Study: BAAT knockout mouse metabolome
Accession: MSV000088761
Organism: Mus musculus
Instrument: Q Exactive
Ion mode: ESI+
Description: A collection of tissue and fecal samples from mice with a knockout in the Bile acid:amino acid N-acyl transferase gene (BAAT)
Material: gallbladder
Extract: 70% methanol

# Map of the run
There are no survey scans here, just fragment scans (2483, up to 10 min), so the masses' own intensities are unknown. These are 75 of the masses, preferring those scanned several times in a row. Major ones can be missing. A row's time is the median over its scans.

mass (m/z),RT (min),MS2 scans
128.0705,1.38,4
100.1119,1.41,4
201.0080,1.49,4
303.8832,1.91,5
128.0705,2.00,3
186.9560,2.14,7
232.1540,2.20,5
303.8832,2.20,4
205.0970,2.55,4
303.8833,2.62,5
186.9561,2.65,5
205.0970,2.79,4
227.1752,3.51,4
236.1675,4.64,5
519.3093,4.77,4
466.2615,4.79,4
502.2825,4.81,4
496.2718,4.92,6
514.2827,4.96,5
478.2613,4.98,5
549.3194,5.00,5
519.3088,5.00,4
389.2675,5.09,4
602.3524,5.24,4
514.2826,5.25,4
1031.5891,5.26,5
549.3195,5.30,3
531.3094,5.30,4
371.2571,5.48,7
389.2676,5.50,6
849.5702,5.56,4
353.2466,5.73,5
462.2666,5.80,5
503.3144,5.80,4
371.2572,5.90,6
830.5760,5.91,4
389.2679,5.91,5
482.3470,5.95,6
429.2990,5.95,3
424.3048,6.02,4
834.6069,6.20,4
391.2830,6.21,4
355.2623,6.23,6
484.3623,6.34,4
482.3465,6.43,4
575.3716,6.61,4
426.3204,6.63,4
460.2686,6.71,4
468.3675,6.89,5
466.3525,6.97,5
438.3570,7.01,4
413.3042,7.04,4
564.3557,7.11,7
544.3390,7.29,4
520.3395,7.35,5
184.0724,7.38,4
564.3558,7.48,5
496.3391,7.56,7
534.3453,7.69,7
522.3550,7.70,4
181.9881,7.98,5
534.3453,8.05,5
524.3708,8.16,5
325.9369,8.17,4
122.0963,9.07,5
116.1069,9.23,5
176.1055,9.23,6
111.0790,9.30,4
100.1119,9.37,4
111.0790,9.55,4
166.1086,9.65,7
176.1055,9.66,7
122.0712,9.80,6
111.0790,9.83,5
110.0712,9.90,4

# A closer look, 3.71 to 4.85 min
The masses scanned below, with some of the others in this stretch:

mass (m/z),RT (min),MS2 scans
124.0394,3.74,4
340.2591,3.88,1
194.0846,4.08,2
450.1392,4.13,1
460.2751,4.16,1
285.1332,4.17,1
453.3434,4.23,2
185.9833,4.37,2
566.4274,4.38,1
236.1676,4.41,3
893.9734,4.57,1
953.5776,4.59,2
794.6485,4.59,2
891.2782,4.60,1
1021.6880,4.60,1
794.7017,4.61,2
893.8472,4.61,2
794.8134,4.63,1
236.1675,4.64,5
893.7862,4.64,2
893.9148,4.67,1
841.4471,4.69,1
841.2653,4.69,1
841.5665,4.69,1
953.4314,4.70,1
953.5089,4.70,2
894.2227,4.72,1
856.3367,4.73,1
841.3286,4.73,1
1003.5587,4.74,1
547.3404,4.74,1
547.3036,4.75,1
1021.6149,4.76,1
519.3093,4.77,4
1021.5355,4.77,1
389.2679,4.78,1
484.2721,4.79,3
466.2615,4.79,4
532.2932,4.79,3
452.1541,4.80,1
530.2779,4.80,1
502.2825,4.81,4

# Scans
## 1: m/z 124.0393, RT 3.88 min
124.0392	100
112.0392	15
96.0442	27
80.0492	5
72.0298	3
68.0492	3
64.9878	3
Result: C6H6NO2+; most likely C6H5NO2 as [M+H]+. No structure assigned.
Peak formulas, by exact mass: m/z 124.0392 C6H6NO2+ (precursor) | m/z 96.0442 C5H6NO+ | m/z 80.0492 C5H6N+ | m/z 68.0492 C4H6N+

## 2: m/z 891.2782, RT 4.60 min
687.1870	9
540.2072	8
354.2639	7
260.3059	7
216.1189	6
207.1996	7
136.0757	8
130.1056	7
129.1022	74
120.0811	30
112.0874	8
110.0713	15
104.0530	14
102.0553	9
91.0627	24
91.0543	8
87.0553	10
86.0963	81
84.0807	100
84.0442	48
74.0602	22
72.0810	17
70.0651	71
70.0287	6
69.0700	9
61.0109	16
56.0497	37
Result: Small ions: 136.0757 C8H10NO+, 129.1022 C6H13N2O+, 120.0811 C8H10N+, 110.0713 C5H8N3+, 102.0553 C4H8NO2+, 91.0543 C7H7+, 87.0553 C3H7N2O+, 86.0963 C5H12N+, 84.0807 C5H10N+, 84.0442 C4H6NO+, 74.0602 C3H8NO+, 72.0810 C4H10N+, 70.0651 C4H8N+, 70.0287 C3H4NO+, 69.0700 C5H9+, 56.0497 C3H6N+. Often a marker: 120.0811 (phenylalanine immonium), 86.0963 (leucine or isoleucine immonium), 84.0807 (lysine or pipecolate immonium); isomers are possible. No confident formula. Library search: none.

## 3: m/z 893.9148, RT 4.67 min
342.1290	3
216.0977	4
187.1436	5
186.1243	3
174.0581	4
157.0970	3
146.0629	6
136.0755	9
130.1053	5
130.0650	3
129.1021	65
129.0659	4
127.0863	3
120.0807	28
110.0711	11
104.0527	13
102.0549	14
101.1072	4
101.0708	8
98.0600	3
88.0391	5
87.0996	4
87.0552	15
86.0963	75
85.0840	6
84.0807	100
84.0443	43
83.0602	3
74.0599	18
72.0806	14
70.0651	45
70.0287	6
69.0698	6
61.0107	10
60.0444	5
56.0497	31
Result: Small ions: 136.0755 C8H10NO+, 129.1021 C6H13N2O+, 120.0807 C8H10N+, 110.0711 C5H8N3+, 102.0549 C4H8NO2+, 101.0708 C4H9N2O+, 88.0391 C3H6NO2+, 87.0552 C3H7N2O+, 86.0963 C5H12N+, 84.0807 C5H10N+, 84.0443 C4H6NO+, 74.0599 C3H8NO+, 72.0806 C4H10N+, 70.0651 C4H8N+, 70.0287 C3H4NO+, 69.0698 C5H9+, 60.0444 C2H6NO+, 56.0497 C3H6N+. Often a marker: 120.0807 (phenylalanine immonium), 86.0963 (leucine or isoleucine immonium), 84.0807 (lysine or pipecolate immonium); isomers are possible. No confident formula. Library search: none.

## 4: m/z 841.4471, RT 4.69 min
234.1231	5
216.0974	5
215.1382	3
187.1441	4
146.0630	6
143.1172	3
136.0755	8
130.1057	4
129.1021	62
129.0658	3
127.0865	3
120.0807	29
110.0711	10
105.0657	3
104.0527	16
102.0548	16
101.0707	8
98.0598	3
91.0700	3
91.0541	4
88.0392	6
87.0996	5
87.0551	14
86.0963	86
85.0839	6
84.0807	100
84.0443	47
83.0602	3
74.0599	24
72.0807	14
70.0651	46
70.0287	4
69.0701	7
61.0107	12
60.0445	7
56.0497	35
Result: Small ions: 136.0755 C8H10NO+, 129.1021 C6H13N2O+, 120.0807 C8H10N+, 110.0711 C5H8N3+, 102.0548 C4H8NO2+, 101.0707 C4H9N2O+, 88.0392 C3H6NO2+, 87.0551 C3H7N2O+, 86.0963 C5H12N+, 84.0807 C5H10N+, 84.0443 C4H6NO+, 74.0599 C3H8NO+, 72.0807 C4H10N+, 70.0651 C4H8N+, 69.0701 C5H9+, 60.0445 C2H6NO+, 56.0497 C3H6N+. Often a marker: 120.0807 (phenylalanine immonium), 86.0963 (leucine or isoleucine immonium), 84.0807 (lysine or pipecolate immonium); isomers are possible. No confident formula. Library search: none.

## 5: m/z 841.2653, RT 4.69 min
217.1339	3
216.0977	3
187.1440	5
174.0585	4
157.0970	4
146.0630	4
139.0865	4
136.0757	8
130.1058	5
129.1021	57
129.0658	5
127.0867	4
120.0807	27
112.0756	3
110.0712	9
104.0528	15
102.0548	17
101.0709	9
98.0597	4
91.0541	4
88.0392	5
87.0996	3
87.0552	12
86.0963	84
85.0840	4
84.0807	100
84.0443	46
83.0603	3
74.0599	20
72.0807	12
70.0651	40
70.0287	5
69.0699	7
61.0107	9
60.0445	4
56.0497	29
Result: Small ions: 136.0757 C8H10NO+, 129.1021 C6H13N2O+, 120.0807 C8H10N+, 110.0712 C5H8N3+, 102.0548 C4H8NO2+, 101.0709 C4H9N2O+, 87.0552 C3H7N2O+, 86.0963 C5H12N+, 84.0807 C5H10N+, 84.0443 C4H6NO+, 74.0599 C3H8NO+, 72.0807 C4H10N+, 70.0651 C4H8N+, 69.0699 C5H9+, 56.0497 C3H6N+. Often a marker: 120.0807 (phenylalanine immonium), 86.0963 (leucine or isoleucine immonium), 84.0807 (lysine or pipecolate immonium); isomers are possible. No confident formula. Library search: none.

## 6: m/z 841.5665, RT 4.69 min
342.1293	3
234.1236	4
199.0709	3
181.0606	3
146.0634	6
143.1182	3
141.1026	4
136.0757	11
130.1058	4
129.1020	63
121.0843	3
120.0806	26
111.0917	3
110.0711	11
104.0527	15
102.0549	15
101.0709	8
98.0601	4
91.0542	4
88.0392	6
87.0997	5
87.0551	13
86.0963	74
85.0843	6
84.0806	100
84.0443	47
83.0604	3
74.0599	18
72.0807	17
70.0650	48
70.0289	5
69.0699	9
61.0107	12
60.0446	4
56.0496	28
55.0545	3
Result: Small ions: 136.0757 C8H10NO+, 129.1020 C6H13N2O+, 120.0806 C8H10N+, 110.0711 C5H8N3+, 102.0549 C4H8NO2+, 101.0709 C4H9N2O+, 88.0392 C3H6NO2+, 87.0551 C3H7N2O+, 86.0963 C5H12N+, 84.0806 C5H10N+, 84.0443 C4H6NO+, 74.0599 C3H8NO+, 72.0807 C4H10N+, 70.0650 C4H8N+, 70.0289 C3H4NO+, 69.0699 C5H9+, 56.0496 C3H6N+. Often a marker: 120.0806 (phenylalanine immonium), 86.0963 (leucine or isoleucine immonium), 84.0806 (lysine or pipecolate immonium); isomers are possible. No confident formula. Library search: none.

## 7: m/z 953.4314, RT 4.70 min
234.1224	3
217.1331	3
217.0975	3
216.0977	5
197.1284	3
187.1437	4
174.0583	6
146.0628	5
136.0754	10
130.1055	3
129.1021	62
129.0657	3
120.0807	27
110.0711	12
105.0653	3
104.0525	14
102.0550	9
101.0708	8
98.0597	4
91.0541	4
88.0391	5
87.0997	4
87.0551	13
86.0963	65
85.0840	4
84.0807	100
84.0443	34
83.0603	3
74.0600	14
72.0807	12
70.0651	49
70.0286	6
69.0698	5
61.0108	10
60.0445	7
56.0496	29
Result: Small ions: 136.0754 C8H10NO+, 129.1021 C6H13N2O+, 120.0807 C8H10N+, 110.0711 C5H8N3+, 102.0550 C4H8NO2+, 101.0708 C4H9N2O+, 87.0551 C3H7N2O+, 86.0963 C5H12N+, 84.0807 C5H10N+, 84.0443 C4H6NO+, 74.0600 C3H8NO+, 72.0807 C4H10N+, 70.0651 C4H8N+, 70.0286 C3H4NO+, 60.0445 C2H6NO+, 56.0496 C3H6N+. Often a marker: 120.0807 (phenylalanine immonium), 86.0963 (leucine or isoleucine immonium), 84.0807 (lysine or pipecolate immonium); isomers are possible. No confident formula. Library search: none.

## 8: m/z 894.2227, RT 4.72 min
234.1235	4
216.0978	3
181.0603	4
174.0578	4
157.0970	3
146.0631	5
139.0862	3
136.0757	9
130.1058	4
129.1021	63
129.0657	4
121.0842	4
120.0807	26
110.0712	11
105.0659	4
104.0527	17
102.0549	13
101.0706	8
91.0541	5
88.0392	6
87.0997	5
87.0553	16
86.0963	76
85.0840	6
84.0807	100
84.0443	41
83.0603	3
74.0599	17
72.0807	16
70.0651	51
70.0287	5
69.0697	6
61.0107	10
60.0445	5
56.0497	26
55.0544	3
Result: Small ions: 136.0757 C8H10NO+, 129.1021 C6H13N2O+, 120.0807 C8H10N+, 110.0712 C5H8N3+, 102.0549 C4H8NO2+, 101.0706 C4H9N2O+, 88.0392 C3H6NO2+, 87.0553 C3H7N2O+, 86.0963 C5H12N+, 84.0807 C5H10N+, 84.0443 C4H6NO+, 74.0599 C3H8NO+, 72.0807 C4H10N+, 70.0651 C4H8N+, 70.0287 C3H4NO+, 69.0697 C5H9+, 60.0445 C2H6NO+, 56.0497 C3H6N+. Often a marker: 120.0807 (phenylalanine immonium), 86.0963 (leucine or isoleucine immonium), 84.0807 (lysine or pipecolate immonium); isomers are possible. No confident formula. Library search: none.

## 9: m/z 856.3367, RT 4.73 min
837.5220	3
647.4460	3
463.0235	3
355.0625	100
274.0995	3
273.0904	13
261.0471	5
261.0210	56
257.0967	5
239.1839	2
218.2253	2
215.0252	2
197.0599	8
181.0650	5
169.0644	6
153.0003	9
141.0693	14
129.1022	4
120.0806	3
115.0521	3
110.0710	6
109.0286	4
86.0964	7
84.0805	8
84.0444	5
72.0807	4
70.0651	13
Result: Small ions: 141.0693 C11H9+, 110.0710 C5H8N3+, 86.0964 C5H12N+, 84.0805 C5H10N+, 70.0651 C4H8N+. No confident formula. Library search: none.

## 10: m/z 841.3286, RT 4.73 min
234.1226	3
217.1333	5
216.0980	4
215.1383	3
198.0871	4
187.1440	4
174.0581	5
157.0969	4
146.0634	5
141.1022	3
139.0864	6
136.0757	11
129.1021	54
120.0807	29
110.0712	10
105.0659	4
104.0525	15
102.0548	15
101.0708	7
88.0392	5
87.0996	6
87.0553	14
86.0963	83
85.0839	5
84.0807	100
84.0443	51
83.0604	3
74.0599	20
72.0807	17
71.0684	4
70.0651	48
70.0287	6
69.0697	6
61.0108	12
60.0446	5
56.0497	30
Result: Small ions: 139.0864 C7H11N2O+, 136.0757 C8H10NO+, 129.1021 C6H13N2O+, 120.0807 C8H10N+, 110.0712 C5H8N3+, 102.0548 C4H8NO2+, 101.0708 C4H9N2O+, 88.0392 C3H6NO2+, 87.0553 C3H7N2O+, 86.0963 C5H12N+, 84.0807 C5H10N+, 84.0443 C4H6NO+, 74.0599 C3H8NO+, 72.0807 C4H10N+, 70.0651 C4H8N+, 70.0287 C3H4NO+, 69.0697 C5H9+, 56.0497 C3H6N+. Often a marker: 120.0807 (phenylalanine immonium), 86.0963 (leucine or isoleucine immonium), 84.0807 (lysine or pipecolate immonium); isomers are possible. No confident formula. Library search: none.

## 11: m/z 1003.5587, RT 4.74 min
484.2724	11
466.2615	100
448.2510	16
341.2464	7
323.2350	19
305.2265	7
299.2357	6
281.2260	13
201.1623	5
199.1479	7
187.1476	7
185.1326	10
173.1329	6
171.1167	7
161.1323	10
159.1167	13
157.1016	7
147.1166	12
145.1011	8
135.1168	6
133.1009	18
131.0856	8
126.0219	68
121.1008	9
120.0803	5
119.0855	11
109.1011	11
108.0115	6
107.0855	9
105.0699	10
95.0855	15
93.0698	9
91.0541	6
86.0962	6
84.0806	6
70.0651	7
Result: Ion formula probably C50H87N2O14S2+. Likely class: Steroids and steroid derivatives.
Chance of each structure for C25H43NO7S [2M+H]+: CC(CC(=O)NCCS(=O)(=O)O)C1CCC2C3C(O)C(O)C4CC(O)CCC4(C)C3CCC12C (in silico), p=0.17 | CC12CCC(O)CC1CC(O)C1C2CC(O)C2(C)C(CCCC(=O)NCCS(=O)(=O)O)CCC12, p=0.04 | none of these, p=0.79
Peak formulas, by exact mass: m/z 484.2724 C25H42NO6S+ | m/z 466.2615 C25H40NO5S+ | m/z 448.2510 C25H38NO4S+ | m/z 341.2464 C23H33O2+ | m/z 323.2350 C15H35N2O3S+ | m/z 299.2357 C21H31O+ | m/z 281.2260 C21H29+ | m/z 199.1479 C15H19+ | m/z 187.1476 C14H19+ | m/z 185.1326 C14H17+ | m/z 173.1329 C13H17+ | m/z 171.1167 C13H15+ | m/z 161.1323 C12H17+ | m/z 159.1167 C12H15+ | m/z 157.1016 C12H13+ | m/z 147.1166 C11H15+ | m/z 145.1011 C11H13+ | m/z 135.1168 C10H15+ | m/z 133.1009 C10H13+ | m/z 131.0856 C10H11+ | m/z 126.0219 C2H8NO3S+ | m/z 121.1008 C9H13+ | m/z 120.0803 C8H10N+ | m/z 119.0855 C9H11+ | m/z 109.1011 C8H13+ | m/z 108.0115 C2H6NO2S+ | m/z 107.0855 C8H11+ | m/z 105.0699 C8H9+ | m/z 95.0855 C7H11+ | m/z 93.0698 C7H9+ | m/z 91.0541 C7H7+ | m/z 86.0962 C5H12N+ | m/z 84.0806 C5H10N+ | m/z 70.0651 C4H8N+

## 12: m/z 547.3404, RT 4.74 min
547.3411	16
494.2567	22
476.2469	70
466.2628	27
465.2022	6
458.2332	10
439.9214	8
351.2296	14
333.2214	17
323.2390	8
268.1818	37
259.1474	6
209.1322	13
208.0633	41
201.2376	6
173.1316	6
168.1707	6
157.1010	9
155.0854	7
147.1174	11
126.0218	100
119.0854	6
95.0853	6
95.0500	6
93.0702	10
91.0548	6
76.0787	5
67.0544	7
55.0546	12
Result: Ion formula probably C27H51N2O7S+. Another ion of the same compound would help confirm this.
Peak formulas, by exact mass: m/z 547.3411 C27H51N2O7S+ (precursor) | m/z 466.2628 C25H40NO5S+ | m/z 351.2296 C16H35N2O4S+ | m/z 333.2214 C16H33N2O3S+ | m/z 323.2390 C20H35OS+ | m/z 268.1818 C19H24O+• | m/z 208.0633 C7H14NO4S+ | m/z 173.1316 C13H17+ | m/z 157.1010 C12H13+ | m/z 155.0854 C12H11+ | m/z 147.1174 C11H15+ | m/z 126.0218 C2H8NO3S+ | m/z 119.0854 C9H11+ | m/z 95.0853 C7H11+ | m/z 93.0702 C7H9+ | m/z 91.0548 C7H7+ | m/z 67.0544 C5H7+ | m/z 55.0546 C4H7+

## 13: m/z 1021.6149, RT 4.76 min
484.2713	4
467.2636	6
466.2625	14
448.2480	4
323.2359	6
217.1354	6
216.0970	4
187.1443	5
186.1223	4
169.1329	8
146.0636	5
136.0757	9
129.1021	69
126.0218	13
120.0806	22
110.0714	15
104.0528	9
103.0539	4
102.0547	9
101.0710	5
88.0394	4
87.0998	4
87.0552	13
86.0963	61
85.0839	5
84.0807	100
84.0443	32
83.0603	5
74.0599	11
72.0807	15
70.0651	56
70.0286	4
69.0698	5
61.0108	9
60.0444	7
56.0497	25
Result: Small ions: 136.0757 C8H10NO+, 129.1021 C6H13N2O+, 120.0806 C8H10N+, 102.0547 C4H8NO2+, 101.0710 C4H9N2O+, 87.0552 C3H7N2O+, 86.0963 C5H12N+, 84.0807 C5H10N+, 84.0443 C4H6NO+, 83.0603 C4H7N2+, 74.0599 C3H8NO+, 72.0807 C4H10N+, 70.0651 C4H8N+, 60.0444 C2H6NO+, 56.0497 C3H6N+. Often a marker: 120.0806 (phenylalanine immonium), 86.0963 (leucine or isoleucine immonium), 84.0807 (lysine or pipecolate immonium); isomers are possible. No confident formula. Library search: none.

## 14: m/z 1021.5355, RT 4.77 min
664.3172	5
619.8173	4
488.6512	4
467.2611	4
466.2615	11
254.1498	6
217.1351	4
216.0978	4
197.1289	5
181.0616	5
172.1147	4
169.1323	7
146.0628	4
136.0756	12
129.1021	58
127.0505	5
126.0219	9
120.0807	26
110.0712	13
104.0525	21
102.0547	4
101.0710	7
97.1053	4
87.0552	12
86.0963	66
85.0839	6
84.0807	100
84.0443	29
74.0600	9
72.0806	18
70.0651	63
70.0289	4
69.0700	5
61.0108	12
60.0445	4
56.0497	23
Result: Small ions: 136.0756 C8H10NO+, 129.1021 C6H13N2O+, 120.0807 C8H10N+, 110.0712 C5H8N3+, 101.0710 C4H9N2O+, 87.0552 C3H7N2O+, 86.0963 C5H12N+, 84.0807 C5H10N+, 84.0443 C4H6NO+, 74.0600 C3H8NO+, 72.0806 C4H10N+, 70.0651 C4H8N+, 69.0700 C5H9+, 56.0497 C3H6N+. Often a marker: 120.0807 (phenylalanine immonium), 86.0963 (leucine or isoleucine immonium), 84.0807 (lysine or pipecolate immonium); isomers are possible. No confident formula. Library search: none.

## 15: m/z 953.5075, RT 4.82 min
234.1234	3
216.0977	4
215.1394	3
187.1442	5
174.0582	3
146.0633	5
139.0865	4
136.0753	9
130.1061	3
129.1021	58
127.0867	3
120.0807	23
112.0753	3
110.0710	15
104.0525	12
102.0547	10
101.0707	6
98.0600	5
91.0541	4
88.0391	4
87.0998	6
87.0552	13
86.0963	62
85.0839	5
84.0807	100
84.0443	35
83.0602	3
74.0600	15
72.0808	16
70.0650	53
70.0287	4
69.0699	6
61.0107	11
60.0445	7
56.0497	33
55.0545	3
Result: Ion formula probably C44H70N10NaO12+. Another ion of the same compound would help confirm this.
Peak formulas, by exact mass: m/z 187.1442 C9H19N2O2+ | m/z 136.0753 C8H10NO+ | m/z 129.1021 C6H13N2O+ | m/z 120.0807 C8H10N+ | m/z 110.0710 C5H8N3+ | m/z 102.0547 C4H8NO2+ | m/z 101.0707 C4H9N2O+ | m/z 98.0600 C5H8NO+ | m/z 87.0552 C3H7N2O+ | m/z 86.0963 C5H12N+ | m/z 84.0807 C5H10N+ | m/z 84.0443 C4H6NO+ | m/z 74.0600 C3H8NO+ | m/z 72.0808 C4H10N+ | m/z 70.0650 C4H8N+ | m/z 70.0287 C3H4NO+ | m/z 69.0699 C5H9+ | m/z 60.0445 C2H6NO+ | m/z 56.0497 C3H6N+

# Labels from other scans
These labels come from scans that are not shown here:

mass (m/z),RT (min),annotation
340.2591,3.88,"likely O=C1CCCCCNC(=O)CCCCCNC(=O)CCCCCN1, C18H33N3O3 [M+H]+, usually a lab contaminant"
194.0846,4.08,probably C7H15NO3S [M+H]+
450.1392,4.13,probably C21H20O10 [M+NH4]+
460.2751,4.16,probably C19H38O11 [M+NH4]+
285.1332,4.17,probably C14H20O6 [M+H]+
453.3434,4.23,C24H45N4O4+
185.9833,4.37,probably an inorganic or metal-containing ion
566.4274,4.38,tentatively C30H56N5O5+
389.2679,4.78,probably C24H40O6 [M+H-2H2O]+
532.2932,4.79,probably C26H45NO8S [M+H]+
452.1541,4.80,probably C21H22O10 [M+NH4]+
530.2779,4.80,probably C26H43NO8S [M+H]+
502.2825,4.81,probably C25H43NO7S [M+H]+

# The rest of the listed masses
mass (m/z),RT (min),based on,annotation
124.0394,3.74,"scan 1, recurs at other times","probably C6H5NO2 [M+H]+ (perhaps background, or a peak's tail)"
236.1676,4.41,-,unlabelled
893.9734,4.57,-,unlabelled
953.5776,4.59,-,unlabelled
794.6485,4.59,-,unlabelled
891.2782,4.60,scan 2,unlabelled
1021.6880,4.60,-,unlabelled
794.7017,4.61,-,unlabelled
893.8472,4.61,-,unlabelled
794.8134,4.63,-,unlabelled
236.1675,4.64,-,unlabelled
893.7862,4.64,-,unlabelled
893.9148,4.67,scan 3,unlabelled
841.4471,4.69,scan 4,unlabelled
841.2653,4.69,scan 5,unlabelled
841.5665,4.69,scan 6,unlabelled
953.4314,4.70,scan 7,unlabelled
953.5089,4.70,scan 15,tentatively C44H70N10NaO12+
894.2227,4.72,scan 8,unlabelled
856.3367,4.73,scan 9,unlabelled
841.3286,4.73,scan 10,unlabelled
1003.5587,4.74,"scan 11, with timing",probably [2M+H]+ of the molecule that gives 502.2825 (C25H43NO7S)
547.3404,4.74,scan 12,tentatively C27H51N2O7S+
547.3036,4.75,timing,probably [M+NH4]+ of the molecule that gives 530.2779 (C26H43NO8S)
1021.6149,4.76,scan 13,unlabelled
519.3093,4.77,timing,probably [M+NH4]+ of the molecule that gives 502.2825 (C25H43NO7S)
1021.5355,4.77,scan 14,unlabelled
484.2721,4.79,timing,probably [M+H-H2O]+ of the molecule that gives 502.2825 (C25H43NO7S)
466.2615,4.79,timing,probably [M+H-2H2O]+ of the molecule that gives 502.2825 (C25H43NO7S)

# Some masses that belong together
- At 4.80 min, 2 masses probably come from one molecule, C26H43NO8S: 530.2779 [M+H]+ and 547.3036 [M+NH4]+.
- At 4.81 min, 5 masses probably come from one molecule, C25H43NO7S: 502.2825 [M+H]+, 519.3093 [M+NH4]+, 484.2721 [M+H-H2O]+, 466.2615 [M+H-2H2O]+ and 1003.5587 [2M+H]+.